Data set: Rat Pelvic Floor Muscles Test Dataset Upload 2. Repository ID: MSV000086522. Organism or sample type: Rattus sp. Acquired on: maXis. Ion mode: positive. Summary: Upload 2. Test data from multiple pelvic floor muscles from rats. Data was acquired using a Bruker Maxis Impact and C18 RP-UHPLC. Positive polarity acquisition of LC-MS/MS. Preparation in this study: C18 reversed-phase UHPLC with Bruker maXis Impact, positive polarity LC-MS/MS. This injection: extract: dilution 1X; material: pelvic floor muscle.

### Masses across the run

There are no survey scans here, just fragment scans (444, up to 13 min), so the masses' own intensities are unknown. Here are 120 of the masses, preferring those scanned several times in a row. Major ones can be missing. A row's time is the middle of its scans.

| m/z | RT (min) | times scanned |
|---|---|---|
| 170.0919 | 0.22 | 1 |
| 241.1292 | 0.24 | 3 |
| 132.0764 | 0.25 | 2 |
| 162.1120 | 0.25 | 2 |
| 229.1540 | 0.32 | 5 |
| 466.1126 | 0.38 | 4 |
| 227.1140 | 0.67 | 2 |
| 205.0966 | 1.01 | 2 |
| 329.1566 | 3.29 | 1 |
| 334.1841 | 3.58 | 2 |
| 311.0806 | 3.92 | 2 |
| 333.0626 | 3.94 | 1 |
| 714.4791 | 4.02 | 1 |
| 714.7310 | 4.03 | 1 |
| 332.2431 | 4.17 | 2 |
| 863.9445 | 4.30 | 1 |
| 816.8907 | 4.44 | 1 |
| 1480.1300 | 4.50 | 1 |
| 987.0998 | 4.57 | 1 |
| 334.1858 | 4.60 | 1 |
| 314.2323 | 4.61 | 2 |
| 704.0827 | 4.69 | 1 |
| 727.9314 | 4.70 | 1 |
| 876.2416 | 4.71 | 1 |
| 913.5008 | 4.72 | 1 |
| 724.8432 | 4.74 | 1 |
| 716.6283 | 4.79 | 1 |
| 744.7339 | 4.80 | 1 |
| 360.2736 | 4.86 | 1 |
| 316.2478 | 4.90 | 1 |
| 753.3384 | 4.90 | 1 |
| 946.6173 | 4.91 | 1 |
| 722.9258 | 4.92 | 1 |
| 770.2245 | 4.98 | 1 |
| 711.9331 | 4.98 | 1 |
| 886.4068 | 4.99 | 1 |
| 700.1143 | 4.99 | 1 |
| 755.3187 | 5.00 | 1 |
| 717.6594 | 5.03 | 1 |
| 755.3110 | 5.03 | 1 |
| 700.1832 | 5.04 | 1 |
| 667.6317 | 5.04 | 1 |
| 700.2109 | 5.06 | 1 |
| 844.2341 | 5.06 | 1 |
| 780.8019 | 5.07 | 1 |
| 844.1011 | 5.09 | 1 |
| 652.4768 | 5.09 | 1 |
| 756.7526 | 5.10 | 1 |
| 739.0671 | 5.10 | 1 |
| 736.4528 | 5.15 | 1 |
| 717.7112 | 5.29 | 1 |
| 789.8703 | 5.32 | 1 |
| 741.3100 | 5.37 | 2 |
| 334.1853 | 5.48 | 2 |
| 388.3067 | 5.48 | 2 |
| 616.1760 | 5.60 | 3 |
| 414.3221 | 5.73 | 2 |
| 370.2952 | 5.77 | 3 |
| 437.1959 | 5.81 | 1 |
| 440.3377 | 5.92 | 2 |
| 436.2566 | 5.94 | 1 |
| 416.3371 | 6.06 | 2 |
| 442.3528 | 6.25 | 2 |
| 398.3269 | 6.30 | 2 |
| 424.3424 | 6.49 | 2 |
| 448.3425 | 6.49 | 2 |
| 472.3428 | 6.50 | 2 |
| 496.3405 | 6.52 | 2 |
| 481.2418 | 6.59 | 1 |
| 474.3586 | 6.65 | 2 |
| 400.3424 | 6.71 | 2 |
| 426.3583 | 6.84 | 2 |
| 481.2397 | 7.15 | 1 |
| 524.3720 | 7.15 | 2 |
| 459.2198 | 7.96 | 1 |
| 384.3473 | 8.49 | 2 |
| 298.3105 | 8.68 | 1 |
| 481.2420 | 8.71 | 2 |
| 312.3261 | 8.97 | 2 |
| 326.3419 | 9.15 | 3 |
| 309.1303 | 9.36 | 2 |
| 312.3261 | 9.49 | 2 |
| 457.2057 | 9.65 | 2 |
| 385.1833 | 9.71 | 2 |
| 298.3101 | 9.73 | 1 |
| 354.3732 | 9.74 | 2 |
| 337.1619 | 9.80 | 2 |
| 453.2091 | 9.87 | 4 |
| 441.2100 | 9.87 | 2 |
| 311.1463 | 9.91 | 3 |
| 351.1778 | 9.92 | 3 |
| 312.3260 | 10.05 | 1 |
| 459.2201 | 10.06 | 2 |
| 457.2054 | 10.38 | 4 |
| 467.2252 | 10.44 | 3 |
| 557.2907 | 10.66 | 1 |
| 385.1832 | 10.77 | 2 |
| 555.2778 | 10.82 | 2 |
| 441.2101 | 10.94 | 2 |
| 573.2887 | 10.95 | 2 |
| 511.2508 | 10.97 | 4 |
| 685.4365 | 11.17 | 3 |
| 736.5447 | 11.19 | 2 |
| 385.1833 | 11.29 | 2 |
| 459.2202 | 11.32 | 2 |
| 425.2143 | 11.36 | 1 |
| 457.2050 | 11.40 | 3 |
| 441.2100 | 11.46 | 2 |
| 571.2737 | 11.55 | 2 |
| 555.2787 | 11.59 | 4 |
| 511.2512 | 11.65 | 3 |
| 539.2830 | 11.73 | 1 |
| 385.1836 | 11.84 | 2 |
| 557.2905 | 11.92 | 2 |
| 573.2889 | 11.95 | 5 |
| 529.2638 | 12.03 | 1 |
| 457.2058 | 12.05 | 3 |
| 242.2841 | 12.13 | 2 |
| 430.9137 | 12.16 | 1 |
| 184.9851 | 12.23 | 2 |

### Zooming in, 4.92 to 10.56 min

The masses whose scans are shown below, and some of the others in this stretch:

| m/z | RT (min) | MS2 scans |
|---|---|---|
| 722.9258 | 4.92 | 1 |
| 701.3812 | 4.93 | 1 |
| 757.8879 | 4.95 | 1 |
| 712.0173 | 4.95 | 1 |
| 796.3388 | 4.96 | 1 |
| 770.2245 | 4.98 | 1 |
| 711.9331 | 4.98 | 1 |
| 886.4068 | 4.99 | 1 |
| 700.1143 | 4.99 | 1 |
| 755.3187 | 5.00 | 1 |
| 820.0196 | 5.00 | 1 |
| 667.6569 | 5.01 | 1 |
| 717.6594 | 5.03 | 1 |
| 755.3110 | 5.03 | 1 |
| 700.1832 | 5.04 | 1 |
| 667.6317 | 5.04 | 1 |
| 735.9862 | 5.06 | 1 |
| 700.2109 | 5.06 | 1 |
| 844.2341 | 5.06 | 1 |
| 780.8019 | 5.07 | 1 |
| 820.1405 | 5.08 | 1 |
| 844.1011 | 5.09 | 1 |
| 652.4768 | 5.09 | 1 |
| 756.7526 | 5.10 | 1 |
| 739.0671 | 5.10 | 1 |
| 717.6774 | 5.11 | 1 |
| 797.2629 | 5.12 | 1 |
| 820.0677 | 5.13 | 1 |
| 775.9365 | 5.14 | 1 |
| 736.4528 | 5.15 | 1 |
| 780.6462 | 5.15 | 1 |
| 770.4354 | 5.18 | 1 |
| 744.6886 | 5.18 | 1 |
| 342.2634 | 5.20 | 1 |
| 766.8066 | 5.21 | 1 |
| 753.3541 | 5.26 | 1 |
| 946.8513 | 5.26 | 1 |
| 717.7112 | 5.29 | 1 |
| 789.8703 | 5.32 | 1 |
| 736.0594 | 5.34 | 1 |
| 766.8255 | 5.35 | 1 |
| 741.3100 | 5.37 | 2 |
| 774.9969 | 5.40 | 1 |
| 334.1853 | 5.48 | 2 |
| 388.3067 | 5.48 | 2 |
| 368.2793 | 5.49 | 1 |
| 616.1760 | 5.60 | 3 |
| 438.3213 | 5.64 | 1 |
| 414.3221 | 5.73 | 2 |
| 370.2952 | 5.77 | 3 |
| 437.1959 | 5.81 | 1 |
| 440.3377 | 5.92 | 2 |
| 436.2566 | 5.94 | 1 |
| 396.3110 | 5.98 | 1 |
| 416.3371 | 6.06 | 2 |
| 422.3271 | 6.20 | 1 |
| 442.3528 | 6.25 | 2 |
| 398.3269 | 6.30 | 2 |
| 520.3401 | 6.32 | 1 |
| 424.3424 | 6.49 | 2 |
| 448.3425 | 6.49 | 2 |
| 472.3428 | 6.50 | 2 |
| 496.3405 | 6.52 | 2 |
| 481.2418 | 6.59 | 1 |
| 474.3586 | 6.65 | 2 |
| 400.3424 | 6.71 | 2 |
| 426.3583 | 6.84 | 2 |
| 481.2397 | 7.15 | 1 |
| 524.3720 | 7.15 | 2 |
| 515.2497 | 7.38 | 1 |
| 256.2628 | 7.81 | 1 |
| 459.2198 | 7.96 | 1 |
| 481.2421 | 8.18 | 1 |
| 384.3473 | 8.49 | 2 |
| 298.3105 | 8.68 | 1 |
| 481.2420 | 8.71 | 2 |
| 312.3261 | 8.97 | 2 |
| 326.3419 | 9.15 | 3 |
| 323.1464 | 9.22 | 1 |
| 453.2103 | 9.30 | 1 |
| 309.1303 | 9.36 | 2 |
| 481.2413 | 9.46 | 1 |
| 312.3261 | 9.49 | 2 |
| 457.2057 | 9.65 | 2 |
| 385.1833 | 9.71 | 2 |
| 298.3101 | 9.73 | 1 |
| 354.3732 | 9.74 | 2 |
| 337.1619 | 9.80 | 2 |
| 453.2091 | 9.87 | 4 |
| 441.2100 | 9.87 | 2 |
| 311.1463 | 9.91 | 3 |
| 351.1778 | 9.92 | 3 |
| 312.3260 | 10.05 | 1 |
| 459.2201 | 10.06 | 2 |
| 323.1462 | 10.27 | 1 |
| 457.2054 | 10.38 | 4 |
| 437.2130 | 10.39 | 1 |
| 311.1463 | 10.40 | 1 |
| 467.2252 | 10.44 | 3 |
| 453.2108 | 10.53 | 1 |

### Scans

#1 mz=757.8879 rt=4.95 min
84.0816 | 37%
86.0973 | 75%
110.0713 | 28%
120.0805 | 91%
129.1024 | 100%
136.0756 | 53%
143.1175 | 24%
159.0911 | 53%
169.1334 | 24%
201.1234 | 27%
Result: Fragments with one fitting formula: 169.1334 C9H17N2O+, 159.0911 C10H11N2+, 136.0756 C8H10NO+, 129.1024 C6H13N2O+, 120.0805 C8H10N+, 110.0713 C5H8N3+. Commonly read as 159.0911 (tryptophan immonium), 136.0756 (tyrosine immonium), 120.0805 (phenylalanine immonium), though other structures fit.

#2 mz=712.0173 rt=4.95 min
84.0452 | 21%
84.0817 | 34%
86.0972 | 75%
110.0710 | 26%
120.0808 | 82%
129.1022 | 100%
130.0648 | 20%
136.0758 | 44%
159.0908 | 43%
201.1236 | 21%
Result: Fragments with one fitting formula: 136.0758 C8H10NO+, 130.0648 C9H8N+, 129.1022 C6H13N2O+, 120.0808 C8H10N+, 110.0710 C5H8N3+. Commonly read as 136.0758 (tyrosine immonium), 130.0648 (indole methylene), 120.0808 (phenylalanine immonium), though other structures fit.

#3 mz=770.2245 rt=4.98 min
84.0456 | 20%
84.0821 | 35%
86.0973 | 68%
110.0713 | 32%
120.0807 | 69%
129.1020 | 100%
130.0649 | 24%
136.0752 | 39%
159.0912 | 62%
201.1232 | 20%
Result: Fragments with one fitting formula: 159.0912 C10H11N2+, 130.0649 C9H8N+, 129.1020 C6H13N2O+, 120.0807 C8H10N+, 110.0713 C5H8N3+. Commonly read as 159.0912 (tryptophan immonium), 130.0649 (indole methylene), 120.0807 (phenylalanine immonium), though other structures fit.

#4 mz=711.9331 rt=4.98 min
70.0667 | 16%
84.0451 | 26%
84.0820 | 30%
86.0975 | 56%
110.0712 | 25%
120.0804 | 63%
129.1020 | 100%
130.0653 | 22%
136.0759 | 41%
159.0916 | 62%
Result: Fragments with one fitting formula: 159.0916 C10H11N2+, 136.0759 C8H10NO+, 130.0653 C9H8N+, 129.1020 C6H13N2O+, 120.0804 C8H10N+, 110.0712 C5H8N3+. Commonly read as 159.0916 (tryptophan immonium), 136.0759 (tyrosine immonium), 130.0653 (indole methylene), though other structures fit.

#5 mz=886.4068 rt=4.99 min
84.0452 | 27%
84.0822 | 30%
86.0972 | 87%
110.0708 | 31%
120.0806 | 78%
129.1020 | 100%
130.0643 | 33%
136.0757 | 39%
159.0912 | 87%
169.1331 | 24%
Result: Best ion formula, uncertain: C44H56N9O11+.
Fragment ions:
  m/z 84.0452 C4H6NO+
  m/z 86.0972 C5H12N+
  m/z 110.0708 C5H8N3+
  m/z 120.0806 C8H10N+
  m/z 129.1020 C6H13N2O+
  m/z 130.0643 C9H8N+
  m/z 136.0757 C8H10NO+
  m/z 159.0912 C10H11N2+
  m/z 169.1331 C9H17N2O+

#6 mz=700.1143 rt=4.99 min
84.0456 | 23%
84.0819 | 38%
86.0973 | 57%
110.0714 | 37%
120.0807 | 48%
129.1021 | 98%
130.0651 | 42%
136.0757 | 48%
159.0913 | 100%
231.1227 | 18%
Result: Fragments with one fitting formula: 159.0913 C10H11N2+, 136.0757 C8H10NO+, 130.0651 C9H8N+, 129.1021 C6H13N2O+, 120.0807 C8H10N+. Commonly read as 159.0913 (tryptophan immonium), 136.0757 (tyrosine immonium), 130.0651 (indole methylene), though other structures fit.

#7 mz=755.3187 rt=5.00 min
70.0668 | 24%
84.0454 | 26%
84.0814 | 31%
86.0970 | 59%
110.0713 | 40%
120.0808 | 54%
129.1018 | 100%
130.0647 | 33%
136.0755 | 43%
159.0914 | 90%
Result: Fragments with one fitting formula: 159.0914 C10H11N2+, 136.0755 C8H10NO+, 130.0647 C9H8N+, 120.0808 C8H10N+, 110.0713 C5H8N3+, 86.0970 C5H12N+, 84.0814 C5H10N+. Commonly read as 159.0914 (tryptophan immonium), 136.0755 (tyrosine immonium), 130.0647 (indole methylene), though other structures fit.

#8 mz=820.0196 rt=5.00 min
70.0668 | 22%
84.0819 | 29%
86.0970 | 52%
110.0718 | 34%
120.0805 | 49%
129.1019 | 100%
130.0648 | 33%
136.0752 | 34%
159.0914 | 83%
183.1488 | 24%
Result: Fragments with one fitting formula: 159.0914 C10H11N2+, 130.0648 C9H8N+, 120.0805 C8H10N+, 86.0970 C5H12N+. Commonly read as 159.0914 (tryptophan immonium), 130.0648 (indole methylene), 120.0805 (phenylalanine immonium), though other structures fit.

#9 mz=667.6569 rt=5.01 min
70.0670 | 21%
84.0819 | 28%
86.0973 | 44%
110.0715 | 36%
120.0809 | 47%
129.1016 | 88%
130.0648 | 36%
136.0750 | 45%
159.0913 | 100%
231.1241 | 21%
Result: Fragments with one fitting formula: 159.0913 C10H11N2+, 130.0648 C9H8N+, 120.0809 C8H10N+. Commonly read as 159.0913 (tryptophan immonium), 130.0648 (indole methylene), 120.0809 (phenylalanine immonium), though other structures fit.

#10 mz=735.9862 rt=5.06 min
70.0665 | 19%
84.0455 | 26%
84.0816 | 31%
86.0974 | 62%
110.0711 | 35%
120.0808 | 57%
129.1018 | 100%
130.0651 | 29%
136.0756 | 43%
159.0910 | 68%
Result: Fragments with one fitting formula: 159.0910 C10H11N2+, 136.0756 C8H10NO+, 130.0651 C9H8N+, 120.0808 C8H10N+, 110.0711 C5H8N3+. Commonly read as 159.0910 (tryptophan immonium), 136.0756 (tyrosine immonium), 130.0651 (indole methylene), though other structures fit.

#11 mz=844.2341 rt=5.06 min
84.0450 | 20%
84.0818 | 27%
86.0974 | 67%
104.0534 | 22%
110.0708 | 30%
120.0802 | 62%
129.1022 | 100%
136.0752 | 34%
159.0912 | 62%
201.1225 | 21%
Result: Fragments with one fitting formula: 159.0912 C10H11N2+, 129.1022 C6H13N2O+, 120.0802 C8H10N+, 110.0708 C5H8N3+, 84.0450 C4H6NO+. Commonly read as 159.0912 (tryptophan immonium), 120.0802 (phenylalanine immonium), 110.0708 (histidine immonium), though other structures fit.

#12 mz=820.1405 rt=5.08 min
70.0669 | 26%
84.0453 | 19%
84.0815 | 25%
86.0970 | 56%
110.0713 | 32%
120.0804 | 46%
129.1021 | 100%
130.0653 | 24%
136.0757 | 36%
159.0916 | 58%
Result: Fragments with one fitting formula: 159.0916 C10H11N2+, 136.0757 C8H10NO+, 130.0653 C9H8N+, 129.1021 C6H13N2O+, 120.0804 C8H10N+, 110.0713 C5H8N3+, 86.0970 C5H12N+. Commonly read as 159.0916 (tryptophan immonium), 136.0757 (tyrosine immonium), 130.0653 (indole methylene), though other structures fit.

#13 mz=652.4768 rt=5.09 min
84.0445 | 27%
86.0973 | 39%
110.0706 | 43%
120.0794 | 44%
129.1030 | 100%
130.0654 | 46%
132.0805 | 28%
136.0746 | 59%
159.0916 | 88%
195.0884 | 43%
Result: Fragments with one fitting formula: 159.0916 C10H11N2+, 132.0805 C9H10N+, 130.0654 C9H8N+, 110.0706 C5H8N3+, 84.0445 C4H6NO+. Commonly read as 159.0916 (tryptophan immonium), 130.0654 (indole methylene), 110.0706 (histidine immonium), though other structures fit.

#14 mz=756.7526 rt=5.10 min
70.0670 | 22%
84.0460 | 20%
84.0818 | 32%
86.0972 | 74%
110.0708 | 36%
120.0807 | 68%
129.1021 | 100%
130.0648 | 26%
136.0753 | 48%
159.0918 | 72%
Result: Fragments with one fitting formula: 159.0918 C10H11N2+, 130.0648 C9H8N+, 129.1021 C6H13N2O+, 120.0807 C8H10N+, 110.0708 C5H8N3+. Commonly read as 159.0918 (tryptophan immonium), 130.0648 (indole methylene), 120.0807 (phenylalanine immonium), though other structures fit.

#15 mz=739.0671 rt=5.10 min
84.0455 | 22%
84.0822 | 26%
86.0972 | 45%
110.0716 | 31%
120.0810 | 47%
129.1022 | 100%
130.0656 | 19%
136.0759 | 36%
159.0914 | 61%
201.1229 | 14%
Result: Fragments with one fitting formula: 159.0914 C10H11N2+, 136.0759 C8H10NO+, 130.0656 C9H8N+, 129.1022 C6H13N2O+, 120.0810 C8H10N+. Commonly read as 159.0914 (tryptophan immonium), 136.0759 (tyrosine immonium), 130.0656 (indole methylene), though other structures fit.

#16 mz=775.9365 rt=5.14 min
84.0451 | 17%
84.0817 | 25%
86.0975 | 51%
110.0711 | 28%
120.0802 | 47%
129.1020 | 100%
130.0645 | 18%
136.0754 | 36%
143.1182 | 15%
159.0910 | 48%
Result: Fragments with one fitting formula: 159.0910 C10H11N2+, 143.1182 C7H15N2O+, 136.0754 C8H10NO+, 130.0645 C9H8N+, 129.1020 C6H13N2O+, 120.0802 C8H10N+, 110.0711 C5H8N3+. Commonly read as 159.0910 (tryptophan immonium), 136.0754 (tyrosine immonium), 130.0645 (indole methylene), though other structures fit.

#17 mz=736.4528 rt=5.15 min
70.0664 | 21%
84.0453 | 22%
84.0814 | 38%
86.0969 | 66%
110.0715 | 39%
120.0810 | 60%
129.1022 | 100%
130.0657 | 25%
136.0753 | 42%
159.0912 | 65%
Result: Fragments with one fitting formula: 159.0912 C10H11N2+, 130.0657 C9H8N+, 129.1022 C6H13N2O+, 120.0810 C8H10N+, 86.0969 C5H12N+, 84.0814 C5H10N+. Commonly read as 159.0912 (tryptophan immonium), 130.0657 (indole methylene), 120.0810 (phenylalanine immonium), though other structures fit.

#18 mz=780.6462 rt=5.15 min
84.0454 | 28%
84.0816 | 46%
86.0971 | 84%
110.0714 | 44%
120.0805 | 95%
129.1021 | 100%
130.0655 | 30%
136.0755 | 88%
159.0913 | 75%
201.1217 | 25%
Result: Fragments with one fitting formula: 159.0913 C10H11N2+, 136.0755 C8H10NO+, 130.0655 C9H8N+, 129.1021 C6H13N2O+, 120.0805 C8H10N+, 110.0714 C5H8N3+, 86.0971 C5H12N+. Commonly read as 159.0913 (tryptophan immonium), 136.0755 (tyrosine immonium), 130.0655 (indole methylene), though other structures fit.

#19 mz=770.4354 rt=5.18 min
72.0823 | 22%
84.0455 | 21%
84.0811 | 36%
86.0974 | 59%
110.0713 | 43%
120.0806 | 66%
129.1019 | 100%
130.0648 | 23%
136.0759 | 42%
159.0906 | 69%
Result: Fragments with one fitting formula: 136.0759 C8H10NO+, 130.0648 C9H8N+, 129.1019 C6H13N2O+, 120.0806 C8H10N+, 110.0713 C5H8N3+, 84.0811 C5H10N+. Commonly read as 136.0759 (tyrosine immonium), 130.0648 (indole methylene), 120.0806 (phenylalanine immonium), though other structures fit.

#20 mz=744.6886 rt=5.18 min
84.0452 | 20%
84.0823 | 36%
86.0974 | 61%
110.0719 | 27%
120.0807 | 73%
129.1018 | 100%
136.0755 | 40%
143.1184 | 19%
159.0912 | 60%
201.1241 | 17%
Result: Fragments with one fitting formula: 159.0912 C10H11N2+, 143.1184 C7H15N2O+, 136.0755 C8H10NO+, 120.0807 C8H10N+. Commonly read as 159.0912 (tryptophan immonium), 136.0755 (tyrosine immonium), 120.0807 (phenylalanine immonium), though other structures fit.

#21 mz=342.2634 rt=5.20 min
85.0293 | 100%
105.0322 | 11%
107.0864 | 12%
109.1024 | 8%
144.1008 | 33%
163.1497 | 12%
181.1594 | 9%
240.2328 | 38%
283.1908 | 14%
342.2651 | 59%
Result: CAR 12:1, C19H35NO4, [M+H]+; acylcarnitine by its class-specific fragments.
Fragment ions:
  m/z 85.0293 C4H5O2+
  m/z 107.0864 C8H11+
  m/z 144.1008 C7H14NO2+
  m/z 181.1594 C12H21O+
  m/z 240.2328 C15H30NO+
  m/z 283.1908 C16H27O4+ loss of C3H9N
  m/z 342.2651 precursor

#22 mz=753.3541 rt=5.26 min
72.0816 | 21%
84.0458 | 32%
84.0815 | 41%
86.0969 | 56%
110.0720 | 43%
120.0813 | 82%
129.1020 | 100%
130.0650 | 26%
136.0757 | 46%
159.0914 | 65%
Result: Fragments with one fitting formula: 159.0914 C10H11N2+, 136.0757 C8H10NO+, 130.0650 C9H8N+, 129.1020 C6H13N2O+, 120.0813 C8H10N+, 86.0969 C5H12N+. Commonly read as 159.0914 (tryptophan immonium), 136.0757 (tyrosine immonium), 130.0650 (indole methylene), though other structures fit.

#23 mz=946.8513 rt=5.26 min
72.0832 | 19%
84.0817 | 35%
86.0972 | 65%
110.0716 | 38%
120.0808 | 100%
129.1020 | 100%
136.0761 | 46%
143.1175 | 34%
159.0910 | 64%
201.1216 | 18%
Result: Fragments with one fitting formula: 159.0910 C10H11N2+, 136.0761 C8H10NO+, 129.1020 C6H13N2O+, 120.0808 C8H10N+. Commonly read as 159.0910 (tryptophan immonium), 136.0761 (tyrosine immonium), 120.0808 (phenylalanine immonium), though other structures fit.

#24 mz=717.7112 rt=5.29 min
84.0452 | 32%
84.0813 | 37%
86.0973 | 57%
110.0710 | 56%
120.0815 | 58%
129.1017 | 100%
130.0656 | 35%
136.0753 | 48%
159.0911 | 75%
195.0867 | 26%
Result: Fragments with one fitting formula: 159.0911 C10H11N2+, 130.0656 C9H8N+, 110.0710 C5H8N3+, 84.0813 C5H10N+. Commonly read as 159.0911 (tryptophan immonium), 130.0656 (indole methylene), 110.0710 (histidine immonium), though other structures fit.

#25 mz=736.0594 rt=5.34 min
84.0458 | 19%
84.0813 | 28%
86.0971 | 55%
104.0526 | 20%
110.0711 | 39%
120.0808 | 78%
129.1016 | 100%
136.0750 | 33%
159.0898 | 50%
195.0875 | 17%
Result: Fragments with one fitting formula: 120.0808 C8H10N+, 110.0711 C5H8N3+, 84.0813 C5H10N+. Commonly read as 120.0808 (phenylalanine immonium), 110.0711 (histidine immonium), 84.0813 (lysine or pipecolate immonium), though other structures fit.

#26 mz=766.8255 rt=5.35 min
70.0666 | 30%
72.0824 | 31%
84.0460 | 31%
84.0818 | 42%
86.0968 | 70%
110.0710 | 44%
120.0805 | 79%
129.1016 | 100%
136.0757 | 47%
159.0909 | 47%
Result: Fragments with one fitting formula: 159.0909 C10H11N2+, 136.0757 C8H10NO+, 120.0805 C8H10N+, 110.0710 C5H8N3+, 86.0968 C5H12N+. Commonly read as 159.0909 (tryptophan immonium), 136.0757 (tyrosine immonium), 120.0805 (phenylalanine immonium), though other structures fit.

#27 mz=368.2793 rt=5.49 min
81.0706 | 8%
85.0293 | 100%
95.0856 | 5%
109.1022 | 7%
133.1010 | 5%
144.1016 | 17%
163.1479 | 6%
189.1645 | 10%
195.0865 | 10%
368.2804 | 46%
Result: Ion formula C21H38NO4+; adduct and structure open. Class: Fatty Acyls.
Fragment ions:
  m/z 81.0706 C6H9+
  m/z 85.0293 C4H5O2+
  m/z 95.0856 C7H11+
  m/z 133.1010 C10H13+
  m/z 144.1016 C7H14NO2+
  m/z 163.1479 C12H19+
  m/z 189.1645 C14H21+
  m/z 368.2804 precursor

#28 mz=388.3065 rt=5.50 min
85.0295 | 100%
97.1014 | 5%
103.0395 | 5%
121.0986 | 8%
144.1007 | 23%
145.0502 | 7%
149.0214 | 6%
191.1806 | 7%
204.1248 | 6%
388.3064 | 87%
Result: Lipid: CAR 14:0;O (C21H41NO5, [M+H]+). Only the carbons, unsaturation and extra oxygens of the chain are known.
Fragment ions:
  m/z 97.1014 C7H13+
  m/z 103.0395 C4H7O3+
  m/z 145.0502 C6H9O4+
  m/z 388.3064 precursor

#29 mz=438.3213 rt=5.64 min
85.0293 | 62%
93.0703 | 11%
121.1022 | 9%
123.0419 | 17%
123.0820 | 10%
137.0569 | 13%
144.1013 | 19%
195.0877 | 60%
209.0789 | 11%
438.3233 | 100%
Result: Fragments are those of a acylcarnitine. Mass fits CAR 18:3;O, C25H43NO5, as [M+H]+.
Fragment ions:
  m/z 85.0293 C4H5O2+
  m/z 93.0703 C7H9+
  m/z 144.1013 C7H14NO2+
  m/z 438.3233 precursor

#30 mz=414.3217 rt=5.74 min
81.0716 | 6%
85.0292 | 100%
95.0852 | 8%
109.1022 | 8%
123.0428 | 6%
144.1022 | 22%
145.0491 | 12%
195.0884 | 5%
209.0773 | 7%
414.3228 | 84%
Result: Lipid: CAR 16:1;O (C23H43NO5, [M+H]+).
Fragment ions:
  m/z 85.0292 C4H5O2+
  m/z 95.0852 C7H11+
  m/z 144.1022 C7H14NO2+
  m/z 145.0491 C6H9O4+
  m/z 414.3228 precursor

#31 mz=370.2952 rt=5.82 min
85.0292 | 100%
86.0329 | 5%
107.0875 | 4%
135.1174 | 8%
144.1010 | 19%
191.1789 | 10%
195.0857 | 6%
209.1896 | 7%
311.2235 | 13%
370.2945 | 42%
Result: Lipid: CAR 14:1 (C21H39NO4, [M+H]+).
Fragment ions:
  m/z 85.0292 C4H5O2+
  m/z 135.1174 C10H15+
  m/z 144.1010 C7H14NO2+
  m/z 191.1789 C14H23+
  m/z 209.1896 C14H25O+
  m/z 370.2945 precursor

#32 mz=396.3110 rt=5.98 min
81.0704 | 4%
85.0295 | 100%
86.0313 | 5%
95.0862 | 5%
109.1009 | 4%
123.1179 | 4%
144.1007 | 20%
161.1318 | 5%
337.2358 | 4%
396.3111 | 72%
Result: acylcarnitine; CAR 16:2; C23H41NO4; [M+H]+.
Fragment ions:
  m/z 81.0704 C6H9+
  m/z 95.0862 C7H11+
  m/z 109.1009 C8H13+
  m/z 161.1318 C12H17+
  m/z 337.2358 C20H33O4+ loss of C3H9N
  m/z 396.3111 precursor

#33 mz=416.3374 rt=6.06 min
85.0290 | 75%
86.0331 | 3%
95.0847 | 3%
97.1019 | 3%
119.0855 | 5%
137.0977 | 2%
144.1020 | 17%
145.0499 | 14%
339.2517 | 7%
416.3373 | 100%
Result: Level 3: CAR 16:0;O | C23H45NO5 | [M+H]+.
Fragment ions:
  m/z 85.0290 C4H5O2+
  m/z 119.0855 C9H11+
  m/z 144.1020 C7H14NO2+
  m/z 145.0499 C6H9O4+
  m/z 339.2517 C20H35O4+
  m/z 416.3373 precursor

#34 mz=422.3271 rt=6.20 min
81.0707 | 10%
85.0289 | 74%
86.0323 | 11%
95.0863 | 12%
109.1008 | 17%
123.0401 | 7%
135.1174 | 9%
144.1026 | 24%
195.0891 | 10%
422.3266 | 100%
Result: Fragments are those of a acylcarnitine. Mass fits CAR 18:3, C25H43NO4, as [M+H]+.
Fragment ions:
  m/z 81.0707 C6H9+
  m/z 85.0289 C4H5O2+
  m/z 95.0863 C7H11+
  m/z 109.1008 C8H13+
  m/z 135.1174 C10H15+
  m/z 144.1026 C7H14NO2+
  m/z 422.3266 precursor

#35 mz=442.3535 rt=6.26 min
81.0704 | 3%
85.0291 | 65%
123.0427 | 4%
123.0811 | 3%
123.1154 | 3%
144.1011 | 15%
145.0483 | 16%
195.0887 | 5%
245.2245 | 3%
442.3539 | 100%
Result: Fragments are those of a acylcarnitine. Mass fits CAR 18:1;O, C25H47NO5, as [M+H]+.
Fragment ions:
  m/z 81.0704 C6H9+
  m/z 85.0291 C4H5O2+
  m/z 123.0811 C8H11O+
  m/z 144.1011 C7H14NO2+
  m/z 442.3539 precursor

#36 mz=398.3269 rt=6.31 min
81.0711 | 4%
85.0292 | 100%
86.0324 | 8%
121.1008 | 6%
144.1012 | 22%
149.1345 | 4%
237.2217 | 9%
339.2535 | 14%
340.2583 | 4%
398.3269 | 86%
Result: Fragments are those of a acylcarnitine. Mass fits CAR 16:1, C23H43NO4, as [M+H]+.
Fragment ions:
  m/z 85.0292 C4H5O2+
  m/z 121.1008 C9H13+
  m/z 144.1012 C7H14NO2+
  m/z 237.2217 C16H29O+
  m/z 339.2535 C20H35O4+ loss of C3H9N
  m/z 398.3269 precursor

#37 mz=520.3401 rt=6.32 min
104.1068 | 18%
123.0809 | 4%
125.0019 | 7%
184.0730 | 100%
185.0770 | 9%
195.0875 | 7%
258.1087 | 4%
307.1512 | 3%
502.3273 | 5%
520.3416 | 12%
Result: Lipid: LPC 18:2 (C26H50NO7P, [M+H]+). The chain is known only by its carbons and double bonds.
Fragment ions:
  m/z 104.1068 C5H14NO+
  m/z 123.0809 C8H11O+
  m/z 184.0730 C5H15NO4P+
  m/z 502.3273 C26H49NO6P+ loss of H2O
  m/z 520.3416 precursor

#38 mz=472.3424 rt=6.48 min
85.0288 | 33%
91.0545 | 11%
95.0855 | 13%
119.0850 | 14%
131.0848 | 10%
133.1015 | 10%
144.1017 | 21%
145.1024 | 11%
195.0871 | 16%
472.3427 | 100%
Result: Ion formula C29H46NO4+; adduct and structure open.
Fragment ions:
  m/z 85.0288 C4H5O2+
  m/z 91.0545 C7H7+
  m/z 95.0855 C7H11+
  m/z 119.0850 C9H11+
  m/z 131.0848 C10H11+
  m/z 133.1015 C10H13+
  m/z 144.1017 C7H14NO2+
  m/z 472.3427 precursor

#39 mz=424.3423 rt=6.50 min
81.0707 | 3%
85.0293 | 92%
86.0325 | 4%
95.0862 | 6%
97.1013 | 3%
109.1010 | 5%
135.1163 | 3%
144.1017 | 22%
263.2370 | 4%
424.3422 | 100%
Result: Lipid CAR 18:2 (C25H46NO4, [M]+); chains and positions are not fixed.
Fragment ions:
  m/z 85.0293 C4H5O2+
  m/z 95.0862 C7H11+
  m/z 109.1010 C8H13+
  m/z 144.1017 C7H14NO2+
  m/z 263.2370 C18H31O+
  m/z 424.3422 precursor

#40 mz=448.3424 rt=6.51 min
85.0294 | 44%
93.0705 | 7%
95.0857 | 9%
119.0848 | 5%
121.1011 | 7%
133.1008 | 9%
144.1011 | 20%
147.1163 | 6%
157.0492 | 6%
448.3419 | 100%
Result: Lipid CAR 20:4 (C27H45NO4, [M+H]+), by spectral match.
Fragment ions:
  m/z 93.0705 C7H9+
  m/z 95.0857 C7H11+
  m/z 119.0848 C9H11+
  m/z 121.1011 C9H13+
  m/z 133.1008 C10H13+
  m/z 144.1011 C7H14NO2+
  m/z 147.1163 C11H15+
  m/z 157.0492 C7H9O4+
  m/z 448.3419 precursor

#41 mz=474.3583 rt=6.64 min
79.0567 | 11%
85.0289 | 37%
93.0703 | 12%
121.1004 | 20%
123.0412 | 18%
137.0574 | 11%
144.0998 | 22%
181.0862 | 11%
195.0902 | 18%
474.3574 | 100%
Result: Best ion formula, uncertain: C29H48NO4+.
Fragment ions:
  m/z 85.0289 C4H5O2+
  m/z 93.0703 C7H9+
  m/z 121.1004 C9H13+
  m/z 181.0862 C10H13O3+
  m/z 474.3574 precursor

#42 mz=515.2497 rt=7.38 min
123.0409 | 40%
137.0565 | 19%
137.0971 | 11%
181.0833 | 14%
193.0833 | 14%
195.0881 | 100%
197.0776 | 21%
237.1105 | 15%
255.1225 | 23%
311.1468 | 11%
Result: Not annotated.

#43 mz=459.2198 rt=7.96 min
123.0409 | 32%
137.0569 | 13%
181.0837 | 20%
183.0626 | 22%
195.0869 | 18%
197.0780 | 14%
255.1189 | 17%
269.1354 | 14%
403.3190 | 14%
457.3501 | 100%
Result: Likely magnesium adduct ion: MgC16H38N3O8Cl+. This scan alone may not settle the call.

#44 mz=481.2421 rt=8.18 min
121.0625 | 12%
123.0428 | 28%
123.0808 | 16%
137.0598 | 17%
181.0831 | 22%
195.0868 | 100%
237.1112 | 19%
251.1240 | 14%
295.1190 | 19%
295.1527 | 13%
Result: Fragments with one fitting formula: 123.0808 C8H11O+.

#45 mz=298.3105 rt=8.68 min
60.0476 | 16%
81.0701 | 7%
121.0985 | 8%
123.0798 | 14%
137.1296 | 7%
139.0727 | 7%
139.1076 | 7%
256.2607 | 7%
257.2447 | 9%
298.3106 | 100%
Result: Best ion formula, uncertain: C19H40NO+. The call may need more than this one scan.

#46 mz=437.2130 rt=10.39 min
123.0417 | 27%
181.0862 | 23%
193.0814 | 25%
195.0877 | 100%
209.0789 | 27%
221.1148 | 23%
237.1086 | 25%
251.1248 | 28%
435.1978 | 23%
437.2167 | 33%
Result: Unknown.

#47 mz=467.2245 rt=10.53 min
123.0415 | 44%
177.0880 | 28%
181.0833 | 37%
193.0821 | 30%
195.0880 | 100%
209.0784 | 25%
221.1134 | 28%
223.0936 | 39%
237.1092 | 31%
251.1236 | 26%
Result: Unknown.

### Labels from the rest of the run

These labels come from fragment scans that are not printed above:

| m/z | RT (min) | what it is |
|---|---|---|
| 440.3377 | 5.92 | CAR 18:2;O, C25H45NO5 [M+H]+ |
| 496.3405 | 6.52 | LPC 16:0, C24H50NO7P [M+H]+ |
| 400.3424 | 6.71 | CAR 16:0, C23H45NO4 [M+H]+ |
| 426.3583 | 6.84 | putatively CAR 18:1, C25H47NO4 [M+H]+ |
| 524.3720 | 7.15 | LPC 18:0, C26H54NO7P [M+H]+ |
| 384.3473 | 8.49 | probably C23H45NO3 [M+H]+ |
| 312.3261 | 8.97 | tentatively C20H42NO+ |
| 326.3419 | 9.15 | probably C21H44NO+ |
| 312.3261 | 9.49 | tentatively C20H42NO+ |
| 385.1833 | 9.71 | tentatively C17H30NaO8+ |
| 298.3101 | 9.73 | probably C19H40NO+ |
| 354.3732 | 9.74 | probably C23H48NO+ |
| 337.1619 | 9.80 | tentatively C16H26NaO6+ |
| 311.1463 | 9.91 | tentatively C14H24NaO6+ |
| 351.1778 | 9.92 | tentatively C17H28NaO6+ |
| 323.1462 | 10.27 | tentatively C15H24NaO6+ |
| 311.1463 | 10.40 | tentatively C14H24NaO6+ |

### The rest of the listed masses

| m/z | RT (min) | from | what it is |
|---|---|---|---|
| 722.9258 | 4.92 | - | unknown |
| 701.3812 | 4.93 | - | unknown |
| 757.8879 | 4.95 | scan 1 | unknown |
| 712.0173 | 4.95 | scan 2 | unknown |
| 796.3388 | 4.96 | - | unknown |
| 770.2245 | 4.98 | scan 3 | unknown |
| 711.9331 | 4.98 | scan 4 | unknown |
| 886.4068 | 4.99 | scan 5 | tentatively C44H56N9O11+ |
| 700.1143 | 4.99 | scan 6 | unknown |
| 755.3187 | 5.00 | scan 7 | unknown |
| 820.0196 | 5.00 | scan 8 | unknown |
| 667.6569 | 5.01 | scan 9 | unknown |
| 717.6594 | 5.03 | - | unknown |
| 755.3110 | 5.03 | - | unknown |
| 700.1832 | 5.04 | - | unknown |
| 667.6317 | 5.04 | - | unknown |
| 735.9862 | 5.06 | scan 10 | unknown |
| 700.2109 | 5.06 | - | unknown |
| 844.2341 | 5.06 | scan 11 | unknown |
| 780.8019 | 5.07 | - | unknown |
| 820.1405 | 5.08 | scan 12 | unknown |
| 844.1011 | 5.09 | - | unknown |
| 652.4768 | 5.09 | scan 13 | unknown |
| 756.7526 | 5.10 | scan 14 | unknown |
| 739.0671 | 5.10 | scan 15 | unknown |
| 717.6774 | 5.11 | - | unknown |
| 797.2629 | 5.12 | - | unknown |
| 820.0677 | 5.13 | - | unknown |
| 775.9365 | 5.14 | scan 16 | unknown |
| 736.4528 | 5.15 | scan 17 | unknown |
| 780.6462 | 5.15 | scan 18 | unknown |
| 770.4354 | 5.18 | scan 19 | unknown |
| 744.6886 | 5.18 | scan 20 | unknown |
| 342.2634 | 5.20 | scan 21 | CAR 12:1, C19H35NO4 [M+H]+ |
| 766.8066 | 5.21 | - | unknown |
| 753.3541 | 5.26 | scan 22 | unknown |
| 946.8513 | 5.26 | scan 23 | unknown |
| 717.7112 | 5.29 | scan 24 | unknown |
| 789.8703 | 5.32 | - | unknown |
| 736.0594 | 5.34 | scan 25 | unknown |
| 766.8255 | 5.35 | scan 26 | unknown |
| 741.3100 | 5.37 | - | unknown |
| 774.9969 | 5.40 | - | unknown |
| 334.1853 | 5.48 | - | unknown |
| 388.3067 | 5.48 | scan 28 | CAR 14:0;O, C21H41NO5 [M+H]+ |
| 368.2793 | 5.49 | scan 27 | C21H38NO4+ |
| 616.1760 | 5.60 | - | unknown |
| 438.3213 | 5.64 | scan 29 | CAR 18:3;O, C25H43NO5 [M+H]+ |
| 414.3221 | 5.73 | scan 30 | CAR 16:1;O, C23H43NO5 [M+H]+ |
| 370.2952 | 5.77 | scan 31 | CAR 14:1, C21H39NO4 [M+H]+ |
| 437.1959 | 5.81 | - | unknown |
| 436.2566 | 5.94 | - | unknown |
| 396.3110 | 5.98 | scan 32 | CAR 16:2, C23H41NO4 [M+H]+ |
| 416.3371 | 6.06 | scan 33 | CAR 16:0;O, C23H45NO5 [M+H]+ |
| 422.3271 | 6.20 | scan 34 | CAR 18:3, C25H43NO4 [M+H]+ |
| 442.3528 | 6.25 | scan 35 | CAR 18:1;O, C25H47NO5 [M+H]+ |
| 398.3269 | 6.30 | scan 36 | CAR 16:1, C23H43NO4 [M+H]+ |
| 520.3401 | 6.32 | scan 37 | LPC 18:2, C26H50NO7P [M+H]+ |
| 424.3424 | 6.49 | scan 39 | CAR 18:2, C25H46NO4 [M]+ |
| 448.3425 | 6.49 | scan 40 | putatively CAR 20:4, C27H45NO4 [M+H]+ |
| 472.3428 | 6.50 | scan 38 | C29H46NO4+ |
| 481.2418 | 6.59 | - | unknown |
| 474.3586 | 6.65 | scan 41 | tentatively C29H48NO4+ |
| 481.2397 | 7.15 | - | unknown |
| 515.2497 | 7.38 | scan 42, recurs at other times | unknown (perhaps background, or a peak's tail) |
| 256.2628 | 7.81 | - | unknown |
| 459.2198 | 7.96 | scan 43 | probably a magnesium adduct ion |
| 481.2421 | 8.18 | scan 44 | unknown |
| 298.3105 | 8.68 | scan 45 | tentatively C19H40NO+ |
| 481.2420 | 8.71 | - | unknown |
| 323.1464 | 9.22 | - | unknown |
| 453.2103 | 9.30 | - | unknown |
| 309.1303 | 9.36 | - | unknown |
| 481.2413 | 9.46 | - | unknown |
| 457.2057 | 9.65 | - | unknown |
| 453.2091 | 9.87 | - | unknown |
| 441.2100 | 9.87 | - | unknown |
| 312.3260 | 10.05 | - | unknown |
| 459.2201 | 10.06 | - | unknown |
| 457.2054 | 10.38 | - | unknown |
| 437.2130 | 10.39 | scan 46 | unknown |
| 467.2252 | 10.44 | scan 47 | unknown |
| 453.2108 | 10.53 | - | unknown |